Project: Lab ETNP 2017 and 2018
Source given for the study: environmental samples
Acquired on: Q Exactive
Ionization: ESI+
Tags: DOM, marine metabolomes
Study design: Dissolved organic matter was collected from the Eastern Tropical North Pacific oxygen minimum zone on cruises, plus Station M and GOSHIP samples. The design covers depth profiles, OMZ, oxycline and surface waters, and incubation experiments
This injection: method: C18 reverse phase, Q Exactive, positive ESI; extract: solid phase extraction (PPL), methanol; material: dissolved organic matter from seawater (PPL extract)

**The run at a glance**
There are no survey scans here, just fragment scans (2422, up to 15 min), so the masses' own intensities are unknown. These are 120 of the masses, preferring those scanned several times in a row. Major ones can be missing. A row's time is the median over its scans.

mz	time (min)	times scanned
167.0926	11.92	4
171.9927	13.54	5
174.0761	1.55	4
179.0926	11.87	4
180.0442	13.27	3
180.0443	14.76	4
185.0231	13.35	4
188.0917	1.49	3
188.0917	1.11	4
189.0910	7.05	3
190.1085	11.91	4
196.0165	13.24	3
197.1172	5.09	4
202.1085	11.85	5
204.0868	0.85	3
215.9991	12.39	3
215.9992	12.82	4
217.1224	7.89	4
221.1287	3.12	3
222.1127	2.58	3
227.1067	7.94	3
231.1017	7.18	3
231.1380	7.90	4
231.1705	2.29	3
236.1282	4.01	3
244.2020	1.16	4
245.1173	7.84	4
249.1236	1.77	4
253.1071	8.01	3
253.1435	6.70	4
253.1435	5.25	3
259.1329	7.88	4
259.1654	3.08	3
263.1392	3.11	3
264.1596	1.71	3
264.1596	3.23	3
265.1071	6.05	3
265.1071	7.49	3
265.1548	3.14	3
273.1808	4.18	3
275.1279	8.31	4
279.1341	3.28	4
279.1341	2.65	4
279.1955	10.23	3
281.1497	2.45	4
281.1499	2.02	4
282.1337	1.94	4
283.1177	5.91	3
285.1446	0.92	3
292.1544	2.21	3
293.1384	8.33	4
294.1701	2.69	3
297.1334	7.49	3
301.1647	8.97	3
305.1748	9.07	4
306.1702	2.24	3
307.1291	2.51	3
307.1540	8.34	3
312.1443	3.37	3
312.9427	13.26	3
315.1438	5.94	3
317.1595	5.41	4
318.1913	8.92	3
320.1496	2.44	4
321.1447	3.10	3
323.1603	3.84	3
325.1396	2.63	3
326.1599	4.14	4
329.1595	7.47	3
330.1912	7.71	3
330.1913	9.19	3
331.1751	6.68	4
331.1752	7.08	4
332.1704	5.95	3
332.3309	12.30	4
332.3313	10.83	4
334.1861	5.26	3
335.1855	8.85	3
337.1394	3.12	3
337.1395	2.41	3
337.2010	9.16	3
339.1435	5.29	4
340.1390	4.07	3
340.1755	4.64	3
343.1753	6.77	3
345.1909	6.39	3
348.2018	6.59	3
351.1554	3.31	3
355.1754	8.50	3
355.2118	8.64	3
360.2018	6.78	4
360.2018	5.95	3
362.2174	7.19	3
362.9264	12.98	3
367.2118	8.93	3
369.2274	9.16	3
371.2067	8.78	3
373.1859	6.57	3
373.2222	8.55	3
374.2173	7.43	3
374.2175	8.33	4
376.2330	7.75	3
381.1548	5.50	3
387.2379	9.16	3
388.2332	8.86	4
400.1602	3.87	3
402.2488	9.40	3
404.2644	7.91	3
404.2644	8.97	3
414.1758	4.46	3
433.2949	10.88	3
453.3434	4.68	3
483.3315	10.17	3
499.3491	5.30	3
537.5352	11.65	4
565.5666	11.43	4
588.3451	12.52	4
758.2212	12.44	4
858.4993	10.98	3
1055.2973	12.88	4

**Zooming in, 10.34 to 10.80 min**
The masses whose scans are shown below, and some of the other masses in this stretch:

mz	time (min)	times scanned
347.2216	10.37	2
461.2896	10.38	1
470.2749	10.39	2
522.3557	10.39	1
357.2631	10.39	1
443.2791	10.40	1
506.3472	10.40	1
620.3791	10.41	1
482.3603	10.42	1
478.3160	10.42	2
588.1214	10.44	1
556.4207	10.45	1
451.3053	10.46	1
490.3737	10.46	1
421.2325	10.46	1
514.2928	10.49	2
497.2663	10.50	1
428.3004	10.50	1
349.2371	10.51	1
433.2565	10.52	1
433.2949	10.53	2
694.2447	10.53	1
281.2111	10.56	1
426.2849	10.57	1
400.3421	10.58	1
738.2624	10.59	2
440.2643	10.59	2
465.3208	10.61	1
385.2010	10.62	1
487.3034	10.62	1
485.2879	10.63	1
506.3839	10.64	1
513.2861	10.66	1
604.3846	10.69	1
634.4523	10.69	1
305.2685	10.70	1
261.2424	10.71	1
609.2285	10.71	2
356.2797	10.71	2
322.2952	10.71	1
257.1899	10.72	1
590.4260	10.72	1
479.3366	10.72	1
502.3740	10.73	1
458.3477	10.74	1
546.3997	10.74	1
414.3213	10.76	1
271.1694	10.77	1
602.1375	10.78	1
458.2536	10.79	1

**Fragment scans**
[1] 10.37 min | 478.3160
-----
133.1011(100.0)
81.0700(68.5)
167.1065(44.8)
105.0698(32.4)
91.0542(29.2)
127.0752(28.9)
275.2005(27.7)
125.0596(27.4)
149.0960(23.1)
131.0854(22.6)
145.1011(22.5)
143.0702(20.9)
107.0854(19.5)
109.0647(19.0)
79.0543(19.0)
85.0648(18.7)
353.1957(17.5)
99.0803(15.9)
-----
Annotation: Ion formula C27H44NO6+; adduct and structure open. Estimated probability 0.99.
Peak formulas, by exact mass:
79.0543: C6H7+
81.0700: C6H9+
85.0648: C5H9O+
91.0542: C7H7+
99.0803: C6H11O+
105.0698: C8H9+
107.0854: C8H11+
109.0647: C7H9O+
125.0596: C7H9O2+
127.0752: C7H11O2+
131.0854: C10H11+
133.1011: C10H13+
143.0702: C7H11O3+
145.1011: C11H13+
149.0960: C10H13O+
167.1065: C10H15O2+
275.2005: C18H27O2+
353.1957: C19H29O6+

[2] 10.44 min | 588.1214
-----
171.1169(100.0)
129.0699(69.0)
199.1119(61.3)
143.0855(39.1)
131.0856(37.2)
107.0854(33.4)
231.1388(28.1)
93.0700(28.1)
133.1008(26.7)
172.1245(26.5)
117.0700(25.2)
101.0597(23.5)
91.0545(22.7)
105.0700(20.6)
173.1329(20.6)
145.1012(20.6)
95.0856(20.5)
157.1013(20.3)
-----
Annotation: Small ions: 173.1329 C13H17+, 171.1169 C13H15+, 157.1013 C12H13+, 145.1012 C11H13+, 143.0855 C11H11+, 133.1008 C10H13+, 131.0856 C10H11+, 129.0699 C10H9+, 117.0700 C9H9+, 107.0854 C8H11+, 105.0700 C8H9+, 101.0597 C5H9O2+, 95.0856 C7H11+, 93.0700 C7H9+, 91.0545 C7H7+. Possible markers: 91.0545 (benzyl or tropylium).

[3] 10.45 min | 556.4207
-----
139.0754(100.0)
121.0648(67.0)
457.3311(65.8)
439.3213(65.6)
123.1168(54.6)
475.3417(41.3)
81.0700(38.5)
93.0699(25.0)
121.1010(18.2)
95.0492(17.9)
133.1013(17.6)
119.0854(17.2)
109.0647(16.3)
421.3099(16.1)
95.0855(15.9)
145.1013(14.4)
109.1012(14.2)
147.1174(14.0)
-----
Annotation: C31H58NO7+; most likely C31H54O7 as [M+NH4]+. No structure assigned. Estimated probability 0.97.
Peak formulas, by exact mass:
81.0700: C6H9+
93.0699: C7H9+
95.0492: C6H7O+
95.0855: C7H11+
109.0647: C7H9O+
109.1012: C8H13+
119.0854: C9H11+
121.0648: C8H9O+
121.1010: C9H13+
123.1168: C9H15+
133.1013: C10H13+
139.0754: C8H11O2+
145.1013: C11H13+
147.1174: C11H15+
439.3213: C29H43O3+
457.3311: C29H45O4+
475.3417: C29H47O5+

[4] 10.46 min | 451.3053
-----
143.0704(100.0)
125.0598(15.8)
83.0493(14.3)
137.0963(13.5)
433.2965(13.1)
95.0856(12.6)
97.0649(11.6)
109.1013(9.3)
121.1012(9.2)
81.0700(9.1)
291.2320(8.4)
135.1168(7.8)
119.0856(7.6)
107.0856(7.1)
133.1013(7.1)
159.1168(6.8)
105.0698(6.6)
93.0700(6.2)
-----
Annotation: Ion formula C26H43O6+; adduct and structure open. Estimated probability 0.97.
Peak formulas, by exact mass:
81.0700: C6H9+
83.0493: C5H7O+
93.0700: C7H9+
95.0856: C7H11+
97.0649: C6H9O+
105.0698: C8H9+
107.0856: C8H11+
109.1013: C8H13+
119.0856: C9H11+
121.1012: C9H13+
125.0598: C7H9O2+
133.1013: C10H13+
135.1168: C10H15+
137.0963: C9H13O+
143.0704: C7H11O3+
159.1168: C12H15+
291.2320: C19H31O2+

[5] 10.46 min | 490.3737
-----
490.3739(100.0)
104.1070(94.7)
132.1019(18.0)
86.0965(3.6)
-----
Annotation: Ion formula C26H52NO7+; adduct and structure open. Estimated probability 0.99.
Peak formulas, by exact mass:
104.1070: C5H14NO+
132.1019: C6H14NO2+
490.3739: C26H52NO7+ (precursor)

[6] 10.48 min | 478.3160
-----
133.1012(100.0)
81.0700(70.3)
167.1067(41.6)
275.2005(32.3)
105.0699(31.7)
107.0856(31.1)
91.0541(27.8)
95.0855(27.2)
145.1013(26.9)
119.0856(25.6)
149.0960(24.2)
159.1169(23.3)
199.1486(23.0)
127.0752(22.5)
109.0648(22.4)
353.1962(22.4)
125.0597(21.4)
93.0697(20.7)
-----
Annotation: C27H44NO6+; most likely C27H40O6 as [M+NH4]+. No structure assigned. Estimated probability 0.87.
Peak formulas, by exact mass:
81.0700: C6H9+
91.0541: C7H7+
93.0697: C7H9+
95.0855: C7H11+
105.0699: C8H9+
107.0856: C8H11+
109.0648: C7H9O+
119.0856: C9H11+
125.0597: C7H9O2+
127.0752: C7H11O2+
133.1012: C10H13+
145.1013: C11H13+
149.0960: C10H13O+
159.1169: C12H15+
167.1067: C10H15O2+
199.1486: C15H19+
275.2005: C18H27O2+
353.1962: C19H29O6+

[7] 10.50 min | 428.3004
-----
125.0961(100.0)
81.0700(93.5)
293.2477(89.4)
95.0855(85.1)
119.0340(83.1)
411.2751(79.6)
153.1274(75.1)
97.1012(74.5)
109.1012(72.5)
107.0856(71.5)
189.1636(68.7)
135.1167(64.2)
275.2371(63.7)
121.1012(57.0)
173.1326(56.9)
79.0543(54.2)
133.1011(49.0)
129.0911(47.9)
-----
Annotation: C23H42NO6+; most likely C23H38O6 as [M+NH4]+. No structure assigned. Estimated probability 0.99.
Peak formulas, by exact mass:
79.0543: C6H7+
81.0700: C6H9+
95.0855: C7H11+
97.1012: C7H13+
107.0856: C8H11+
109.1012: C8H13+
119.0340: C4H7O4+
121.1012: C9H13+
125.0961: C8H13O+
129.0911: C7H13O2+
133.1011: C10H13+
135.1167: C10H15+
153.1274: C10H17O+
173.1326: C13H17+
189.1636: C14H21+
275.2371: C19H31O+
293.2477: C19H33O2+
411.2751: C23H39O6+ (NH3 lost)

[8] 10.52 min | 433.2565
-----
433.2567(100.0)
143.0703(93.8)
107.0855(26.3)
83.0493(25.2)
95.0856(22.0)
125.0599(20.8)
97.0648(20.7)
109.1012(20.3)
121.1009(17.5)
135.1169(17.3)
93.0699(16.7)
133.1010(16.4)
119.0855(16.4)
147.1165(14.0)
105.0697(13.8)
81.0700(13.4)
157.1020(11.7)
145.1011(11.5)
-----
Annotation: Elutes with scan 7, and together they fit one molecule, C23H38O6, as [M+NH4]+ there and [M+Na]+ here. The ion is then C23H38NaO6+.
Peak formulas, by exact mass:
81.0700: C6H9+
83.0493: C5H7O+
93.0699: C7H9+
95.0856: C7H11+
97.0648: C6H9O+
105.0697: C8H9+
107.0855: C8H11+
109.1012: C8H13+
119.0855: C9H11+
121.1009: C9H13+
125.0599: C7H9O2+
133.1010: C10H13+
135.1169: C10H15+
143.0703: C7H11O3+
145.1011: C11H13+
147.1165: C11H15+
157.1020: C12H13+
433.2567: C23H38NaO6+ (precursor)

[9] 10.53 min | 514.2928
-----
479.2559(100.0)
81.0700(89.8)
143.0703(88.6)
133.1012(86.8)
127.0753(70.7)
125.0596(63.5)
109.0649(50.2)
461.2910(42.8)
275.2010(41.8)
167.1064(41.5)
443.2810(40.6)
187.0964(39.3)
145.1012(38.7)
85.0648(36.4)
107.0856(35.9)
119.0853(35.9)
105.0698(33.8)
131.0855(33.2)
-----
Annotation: Neutral losses: H2O + NH3 to 479.2559. Candidate ion formulas, none certain: C26H45NO7P+, score 0.87. The first would be C26H44NO7P as [M+H]+. Under C26H45NO7P+: fragments: 479.2559 C26H40O6P+, 275.2010 C18H27O2+, 187.0964 C9H15O4+, 167.1064 C10H15O2+, 145.1012 C11H13+, 143.0703 C7H11O3+, 133.1012 C10H13+, 131.0855 C10H11+, 127.0753 C7H11O2+, 125.0596 C7H9O2+, 119.0853 C9H11+, 109.0649 C7H9O+, 107.0856 C8H11+, 105.0698 C8H9+, 85.0648 C5H9O+, 81.0700 C6H9+.

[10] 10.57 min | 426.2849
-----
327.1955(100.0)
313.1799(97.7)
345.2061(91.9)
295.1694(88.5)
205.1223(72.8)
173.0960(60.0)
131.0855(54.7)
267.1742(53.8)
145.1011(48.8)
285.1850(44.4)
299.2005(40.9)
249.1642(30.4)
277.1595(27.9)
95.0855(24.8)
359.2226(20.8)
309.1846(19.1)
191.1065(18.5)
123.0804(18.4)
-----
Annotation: C23H40NO6+; most likely C23H36O6 as [M+NH4]+. No structure assigned. Estimated probability 1.00.
Peak formulas, by exact mass:
95.0855: C7H11+
123.0804: C8H11O+
131.0855: C10H11+
145.1011: C11H13+
173.0960: C12H13O+
191.1065: C12H15O2+
205.1223: C13H17O2+
295.1694: C20H23O2+
299.2005: C20H27O2+
309.1846: C21H25O2+
313.1799: C20H25O3+
327.1955: C21H27O3+
345.2061: C21H29O4+
359.2226: C22H31O4+

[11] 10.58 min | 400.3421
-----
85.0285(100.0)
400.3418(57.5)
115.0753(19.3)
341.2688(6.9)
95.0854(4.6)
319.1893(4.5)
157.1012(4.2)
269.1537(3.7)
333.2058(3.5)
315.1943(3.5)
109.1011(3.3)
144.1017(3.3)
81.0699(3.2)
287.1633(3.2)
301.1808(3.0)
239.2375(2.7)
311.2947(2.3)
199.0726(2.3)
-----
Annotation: Lipid: CAR 16:0 (C23H45NO4, [M+H]+). Branching and the place of the chain on the backbone are not determined.
Peak formulas, by exact mass:
85.0285: C4H5O2+
95.0854: C7H11+
115.0753: C6H11O2+
157.1012: C12H13+
341.2688: C20H37O4+ (C3H9N lost)
400.3418: C23H46NO4+ (precursor)

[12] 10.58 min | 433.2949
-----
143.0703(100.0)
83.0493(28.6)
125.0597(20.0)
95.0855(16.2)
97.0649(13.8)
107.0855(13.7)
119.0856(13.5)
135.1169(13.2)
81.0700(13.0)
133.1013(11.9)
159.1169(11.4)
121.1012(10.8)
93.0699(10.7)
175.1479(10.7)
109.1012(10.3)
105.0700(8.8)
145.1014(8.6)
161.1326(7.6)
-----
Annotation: Ion formula C26H41O5+; adduct and structure open. Estimated probability 1.00.
Peak formulas, by exact mass:
81.0700: C6H9+
83.0493: C5H7O+
93.0699: C7H9+
95.0855: C7H11+
97.0649: C6H9O+
105.0700: C8H9+
107.0855: C8H11+
109.1012: C8H13+
119.0856: C9H11+
121.1012: C9H13+
125.0597: C7H9O2+
133.1013: C10H13+
135.1169: C10H15+
143.0703: C7H11O3+
145.1014: C11H13+
159.1169: C12H15+
161.1326: C12H17+
175.1479: C13H19+

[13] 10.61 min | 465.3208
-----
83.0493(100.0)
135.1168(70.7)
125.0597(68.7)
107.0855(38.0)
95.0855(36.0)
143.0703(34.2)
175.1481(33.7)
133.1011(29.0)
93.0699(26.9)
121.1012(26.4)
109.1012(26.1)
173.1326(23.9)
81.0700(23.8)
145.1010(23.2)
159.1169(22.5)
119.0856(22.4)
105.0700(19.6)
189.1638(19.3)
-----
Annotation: Ion formula C27H45O6+; adduct and structure open. Estimated probability 1.00.
Peak formulas, by exact mass:
81.0700: C6H9+
83.0493: C5H7O+
93.0699: C7H9+
95.0855: C7H11+
105.0700: C8H9+
107.0855: C8H11+
109.1012: C8H13+
119.0856: C9H11+
121.1012: C9H13+
125.0597: C7H9O2+
133.1011: C10H13+
135.1168: C10H15+
143.0703: C7H11O3+
145.1010: C11H13+
159.1169: C12H15+
173.1326: C13H17+
175.1481: C13H19+
189.1638: C14H21+

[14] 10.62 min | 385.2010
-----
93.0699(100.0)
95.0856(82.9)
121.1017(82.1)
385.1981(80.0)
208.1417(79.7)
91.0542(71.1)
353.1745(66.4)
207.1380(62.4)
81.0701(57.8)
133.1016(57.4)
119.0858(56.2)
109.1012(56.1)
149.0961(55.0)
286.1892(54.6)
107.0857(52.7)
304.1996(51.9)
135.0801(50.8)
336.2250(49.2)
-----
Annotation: Best ion formula, uncertain: C23H29O5+. Estimated probability 0.79.
Peak formulas, by exact mass:
81.0701: C6H9+
91.0542: C7H7+
93.0699: C7H9+
95.0856: C7H11+
107.0857: C8H11+
109.1012: C8H13+
119.0858: C9H11+
121.1017: C9H13+
133.1016: C10H13+
135.0801: C9H11O+
149.0961: C10H13O+
207.1380: C13H19O2+
353.1745: C22H25O4+ (CH4O lost)
385.1981: C23H29O5+ (precursor)

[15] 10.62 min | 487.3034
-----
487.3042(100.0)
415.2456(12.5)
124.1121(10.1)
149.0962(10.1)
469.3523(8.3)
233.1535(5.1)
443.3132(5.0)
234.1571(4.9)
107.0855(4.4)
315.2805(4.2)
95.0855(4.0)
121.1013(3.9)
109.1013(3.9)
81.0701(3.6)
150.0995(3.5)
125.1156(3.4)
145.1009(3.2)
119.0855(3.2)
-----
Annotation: Best ion formula, uncertain: C27H44NaO6+. Estimated probability 0.50.
Peak formulas, by exact mass:
81.0701: C6H9+
95.0855: C7H11+
107.0855: C8H11+
109.1013: C8H13+
119.0855: C9H11+
121.1013: C9H13+
145.1009: C11H13+
149.0962: C10H13O+
233.1535: C15H21O2+
415.2456: C23H36NaO5+ (C4H8O lost)
443.3132: C26H44NaO4+ (CO2 lost)
487.3042: C27H44NaO6+ (precursor)

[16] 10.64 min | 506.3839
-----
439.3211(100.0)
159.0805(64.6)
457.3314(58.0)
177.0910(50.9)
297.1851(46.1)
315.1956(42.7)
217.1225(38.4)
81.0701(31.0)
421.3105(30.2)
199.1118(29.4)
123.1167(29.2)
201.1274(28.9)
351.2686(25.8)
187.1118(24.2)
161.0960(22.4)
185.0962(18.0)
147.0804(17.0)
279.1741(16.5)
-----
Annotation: C30H52NO5+; most likely C30H48O5 as [M+NH4]+. No structure assigned. Estimated probability 0.95.
Peak formulas, by exact mass:
81.0701: C6H9+
123.1167: C9H15+
147.0804: C10H11O+
159.0805: C11H11O+
161.0960: C11H13O+
177.0910: C11H13O2+
185.0962: C13H13O+
187.1118: C13H15O+
199.1118: C14H15O+
201.1274: C14H17O+
217.1225: C14H17O2+
421.3105: C29H41O2+
439.3211: C29H43O3+
457.3314: C29H45O4+

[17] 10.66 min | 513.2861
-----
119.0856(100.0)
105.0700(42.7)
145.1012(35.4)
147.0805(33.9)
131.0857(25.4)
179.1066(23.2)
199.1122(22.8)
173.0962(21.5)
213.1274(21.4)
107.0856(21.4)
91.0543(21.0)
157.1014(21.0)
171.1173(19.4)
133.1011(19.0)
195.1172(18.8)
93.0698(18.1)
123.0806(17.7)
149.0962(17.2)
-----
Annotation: Ion formula C30H41O7+; adduct and structure open. Estimated probability 0.99.
Peak formulas, by exact mass:
91.0543: C7H7+
93.0698: C7H9+
105.0700: C8H9+
107.0856: C8H11+
119.0856: C9H11+
123.0806: C8H11O+
131.0857: C10H11+
133.1011: C10H13+
145.1012: C11H13+
147.0805: C10H11O+
149.0962: C10H13O+
157.1014: C12H13+
171.1173: C13H15+
173.0962: C12H13O+
179.1066: C11H15O2+
195.1172: C15H15+
199.1122: C14H15O+
213.1274: C15H17O+

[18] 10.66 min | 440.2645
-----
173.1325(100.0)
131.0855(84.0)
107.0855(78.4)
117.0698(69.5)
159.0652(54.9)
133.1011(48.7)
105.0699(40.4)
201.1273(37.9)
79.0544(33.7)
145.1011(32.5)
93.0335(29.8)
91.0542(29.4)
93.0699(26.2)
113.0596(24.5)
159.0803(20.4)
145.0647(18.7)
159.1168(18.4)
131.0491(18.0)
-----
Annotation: C23H38NO7+; most likely C23H34O7 as [M+NH4]+. No structure assigned. Estimated probability 0.99.
Peak formulas, by exact mass:
79.0544: C6H7+
91.0542: C7H7+
93.0335: C6H5O+
93.0699: C7H9+
105.0699: C8H9+
107.0855: C8H11+
113.0596: C6H9O2+
117.0698: C9H9+
131.0491: C9H7O+
131.0855: C10H11+
133.1011: C10H13+
145.0647: C10H9O+
145.1011: C11H13+
159.0652: C7H11O4+
159.0803: C11H11O+
159.1168: C12H15+
173.1325: C13H17+
201.1273: C14H17O+

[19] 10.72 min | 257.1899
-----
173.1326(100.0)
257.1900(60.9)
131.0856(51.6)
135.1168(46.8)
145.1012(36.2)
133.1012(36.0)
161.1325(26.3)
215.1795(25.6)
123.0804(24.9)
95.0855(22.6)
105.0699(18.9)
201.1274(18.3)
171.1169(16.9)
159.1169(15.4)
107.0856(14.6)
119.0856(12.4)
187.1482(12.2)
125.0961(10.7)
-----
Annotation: Ion formula C18H25O+; adduct and structure open. Estimated probability 1.00.
Peak formulas, by exact mass:
95.0855: C7H11+
105.0699: C8H9+
107.0856: C8H11+
119.0856: C9H11+
123.0804: C8H11O+
125.0961: C8H13O+
131.0856: C10H11+
133.1012: C10H13+
135.1168: C10H15+
145.1012: C11H13+
159.1169: C12H15+ (C6H10O lost)
161.1325: C12H17+ (C6H8O lost)
171.1169: C13H15+ (C5H10O lost)
173.1326: C13H17+ (C5H8O lost)
187.1482: C14H19+ (C4H6O lost)
201.1274: C14H17O+ (C4H8 lost)
215.1795: C16H23+ (C2H2O lost)
257.1900: C18H25O+ (precursor)

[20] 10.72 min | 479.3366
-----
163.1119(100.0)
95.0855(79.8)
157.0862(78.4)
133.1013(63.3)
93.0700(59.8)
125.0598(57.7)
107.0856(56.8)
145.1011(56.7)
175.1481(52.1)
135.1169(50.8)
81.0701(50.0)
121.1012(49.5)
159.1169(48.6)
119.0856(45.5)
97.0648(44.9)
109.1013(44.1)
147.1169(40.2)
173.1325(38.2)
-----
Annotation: Ion formula C28H47O6+; adduct and structure open. Estimated probability 1.00.
Peak formulas, by exact mass:
81.0701: C6H9+
93.0700: C7H9+
95.0855: C7H11+
97.0648: C6H9O+
107.0856: C8H11+
109.1013: C8H13+
119.0856: C9H11+
121.1012: C9H13+
125.0598: C7H9O2+
133.1013: C10H13+
135.1169: C10H15+
145.1011: C11H13+
147.1169: C11H15+
157.0862: C8H13O3+
159.1169: C12H15+
163.1119: C11H15O+
173.1325: C13H17+
175.1481: C13H19+

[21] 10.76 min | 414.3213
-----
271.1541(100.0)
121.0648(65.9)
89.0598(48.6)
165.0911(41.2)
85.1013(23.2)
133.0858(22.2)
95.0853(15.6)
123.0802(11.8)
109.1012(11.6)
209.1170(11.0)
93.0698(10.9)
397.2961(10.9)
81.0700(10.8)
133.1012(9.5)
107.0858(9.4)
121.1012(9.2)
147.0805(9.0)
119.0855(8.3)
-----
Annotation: Ion formula C23H44NO5+; adduct and structure open. Estimated probability 1.00.
Peak formulas, by exact mass:
81.0700: C6H9+
85.1013: C6H13+
93.0698: C7H9+
95.0853: C7H11+
107.0858: C8H11+
109.1012: C8H13+
119.0855: C9H11+
121.0648: C8H9O+
121.1012: C9H13+
123.0802: C8H11O+
133.1012: C10H13+
147.0805: C10H11O+
165.0911: C10H13O2+
209.1170: C12H17O3+
271.1541: C14H23O5+
397.2961: C23H41O5+ (NH3 lost)

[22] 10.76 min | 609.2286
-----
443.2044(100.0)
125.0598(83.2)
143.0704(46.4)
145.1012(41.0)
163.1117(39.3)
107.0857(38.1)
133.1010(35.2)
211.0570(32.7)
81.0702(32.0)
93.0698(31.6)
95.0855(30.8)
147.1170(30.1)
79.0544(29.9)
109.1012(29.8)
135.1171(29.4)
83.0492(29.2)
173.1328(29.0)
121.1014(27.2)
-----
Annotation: Small ions: 173.1328 C13H17+, 163.1117 C11H15O+, 147.1170 C11H15+, 145.1012 C11H13+, 143.0704 C7H11O3+, 135.1171 C10H15+, 133.1010 C10H13+, 125.0598 C7H9O2+, 121.1014 C9H13+, 109.1012 C8H13+, 107.0857 C8H11+, 95.0855 C7H11+, 93.0698 C7H9+, 83.0492 C5H7O+, 81.0702 C6H9+, 79.0544 C6H7+.

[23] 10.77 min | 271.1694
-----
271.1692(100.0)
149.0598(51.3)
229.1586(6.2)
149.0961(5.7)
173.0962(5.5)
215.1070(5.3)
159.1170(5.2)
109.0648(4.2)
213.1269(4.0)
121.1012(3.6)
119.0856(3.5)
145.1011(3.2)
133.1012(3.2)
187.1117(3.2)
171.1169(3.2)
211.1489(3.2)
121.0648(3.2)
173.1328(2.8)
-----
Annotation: Ion formula C18H23O2+; adduct and structure open. Estimated probability 0.98.
Peak formulas, by exact mass:
109.0648: C7H9O+
119.0856: C9H11+
121.0648: C8H9O+
121.1012: C9H13+
133.1012: C10H13+
145.1011: C11H13+
149.0598: C9H9O2+
149.0961: C10H13O+
159.1170: C12H15+
171.1169: C13H15+
173.0962: C12H13O+ (C6H10O lost)
173.1328: C13H17+ (C5H6O2 lost)
187.1117: C13H15O+ (C5H8O lost)
211.1489: C16H19+ (C2H4O2 lost)
213.1269: C15H17O+ (C3H6O lost)
215.1070: C14H15O2+ (C4H8 lost)
229.1586: C16H21O+ (C2H2O lost)
271.1692: C18H23O2+ (precursor)

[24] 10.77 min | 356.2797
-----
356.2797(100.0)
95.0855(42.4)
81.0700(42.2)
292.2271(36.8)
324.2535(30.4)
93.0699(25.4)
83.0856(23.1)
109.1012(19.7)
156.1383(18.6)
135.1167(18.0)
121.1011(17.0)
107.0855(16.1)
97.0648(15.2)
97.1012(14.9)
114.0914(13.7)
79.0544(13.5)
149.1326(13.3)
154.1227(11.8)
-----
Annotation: Ion formula C20H38NO4+; adduct and structure open. Estimated probability 1.00.
Peak formulas, by exact mass:
79.0544: C6H7+
81.0700: C6H9+
83.0856: C6H11+
93.0699: C7H9+
95.0855: C7H11+
97.0648: C6H9O+
97.1012: C7H13+
107.0855: C8H11+
109.1012: C8H13+
114.0914: C6H12NO+
121.1011: C9H13+
135.1167: C10H15+
149.1326: C11H17+
154.1227: C9H16NO+
156.1383: C9H18NO+
292.2271: C18H30NO2+
324.2535: C19H34NO3+ (CH4O lost)
356.2797: C20H38NO4+ (precursor)

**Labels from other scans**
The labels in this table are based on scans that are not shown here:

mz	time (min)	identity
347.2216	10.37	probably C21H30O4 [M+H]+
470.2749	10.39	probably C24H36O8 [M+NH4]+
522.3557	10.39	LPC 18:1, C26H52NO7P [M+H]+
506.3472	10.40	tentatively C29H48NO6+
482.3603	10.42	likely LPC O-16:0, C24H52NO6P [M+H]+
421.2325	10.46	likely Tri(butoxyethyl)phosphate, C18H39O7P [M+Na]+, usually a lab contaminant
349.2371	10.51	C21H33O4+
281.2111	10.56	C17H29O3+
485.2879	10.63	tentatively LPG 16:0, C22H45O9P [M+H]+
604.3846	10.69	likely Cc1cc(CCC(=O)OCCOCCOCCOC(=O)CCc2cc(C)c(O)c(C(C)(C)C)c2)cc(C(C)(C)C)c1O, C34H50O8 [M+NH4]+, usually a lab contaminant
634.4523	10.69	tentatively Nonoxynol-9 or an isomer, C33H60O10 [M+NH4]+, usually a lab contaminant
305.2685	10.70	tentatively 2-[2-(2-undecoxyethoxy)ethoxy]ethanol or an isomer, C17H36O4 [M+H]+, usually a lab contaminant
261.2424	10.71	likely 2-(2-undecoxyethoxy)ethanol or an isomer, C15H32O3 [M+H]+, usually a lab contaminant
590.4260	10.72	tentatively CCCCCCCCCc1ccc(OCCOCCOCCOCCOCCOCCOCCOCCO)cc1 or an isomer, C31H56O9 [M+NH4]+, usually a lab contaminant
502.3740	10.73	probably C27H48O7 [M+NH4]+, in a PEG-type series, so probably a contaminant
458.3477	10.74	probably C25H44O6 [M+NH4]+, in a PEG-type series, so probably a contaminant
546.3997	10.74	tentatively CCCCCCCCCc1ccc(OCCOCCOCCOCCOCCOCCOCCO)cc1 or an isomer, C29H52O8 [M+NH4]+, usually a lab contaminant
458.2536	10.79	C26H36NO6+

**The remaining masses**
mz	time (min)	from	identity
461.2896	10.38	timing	probably [M+H]+ of the molecule that gives 478.3160 (C27H40O6)
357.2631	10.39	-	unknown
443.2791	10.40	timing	probably [M+H-H2O]+ of the molecule that gives 478.3160 (C27H40O6)
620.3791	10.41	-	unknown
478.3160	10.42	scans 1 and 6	probably C27H40O6 [M+NH4]+
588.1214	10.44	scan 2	unknown
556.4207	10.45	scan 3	probably C31H54O7 [M+NH4]+
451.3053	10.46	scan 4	C26H43O6+
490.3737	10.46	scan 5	C26H52NO7+
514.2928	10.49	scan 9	unknown
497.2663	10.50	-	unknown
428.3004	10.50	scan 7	probably C23H38O6 [M+NH4]+
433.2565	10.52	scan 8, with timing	probably [M+Na]+ of the molecule that gives 428.3004 (C23H38O6)
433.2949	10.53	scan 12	C26H41O5+
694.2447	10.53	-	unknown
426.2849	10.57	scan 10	probably C23H36O6 [M+NH4]+
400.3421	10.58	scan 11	CAR 16:0, C23H45NO4 [M+H]+
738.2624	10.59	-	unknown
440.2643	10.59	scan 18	probably C23H34O7 [M+NH4]+
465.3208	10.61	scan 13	C27H45O6+
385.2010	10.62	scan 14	tentatively C23H29O5+
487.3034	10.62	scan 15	tentatively C27H44NaO6+
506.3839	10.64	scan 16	probably C30H48O5 [M+NH4]+
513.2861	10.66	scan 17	C30H41O7+
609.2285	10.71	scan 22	unknown
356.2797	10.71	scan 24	C20H38NO4+
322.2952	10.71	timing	probably [M+NH4]+ of the molecule that gives 305.2685 (tentatively 2-[2-(2-undecoxyethoxy)ethoxy]ethanol or an isomer), usually a lab contaminant
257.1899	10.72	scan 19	C18H25O+
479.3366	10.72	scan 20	C28H47O6+
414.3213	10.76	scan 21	C23H44NO5+, in a PEG-type series, so probably a contaminant
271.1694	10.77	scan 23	C18H23O2+
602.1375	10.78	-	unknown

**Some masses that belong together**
- At 10.42 min, 3 masses probably come from one molecule, C27H40O6: 478.3160 [M+NH4]+, 461.2896 [M+H]+ and 443.2791 [M+H-H2O]+.
- At 10.50 min, 2 masses probably come from one molecule, C23H38O6: 428.3004 [M+NH4]+ and 433.2565 [M+Na]+.
- At 10.70 min, 2 masses probably come from one molecule, tentatively 2-[2-(2-undecoxyethoxy)ethoxy]ethanol or an isomer (C17H36O4), usually a lab contaminant: 305.2685 [M+H]+ and 322.2952 [M+NH4]+.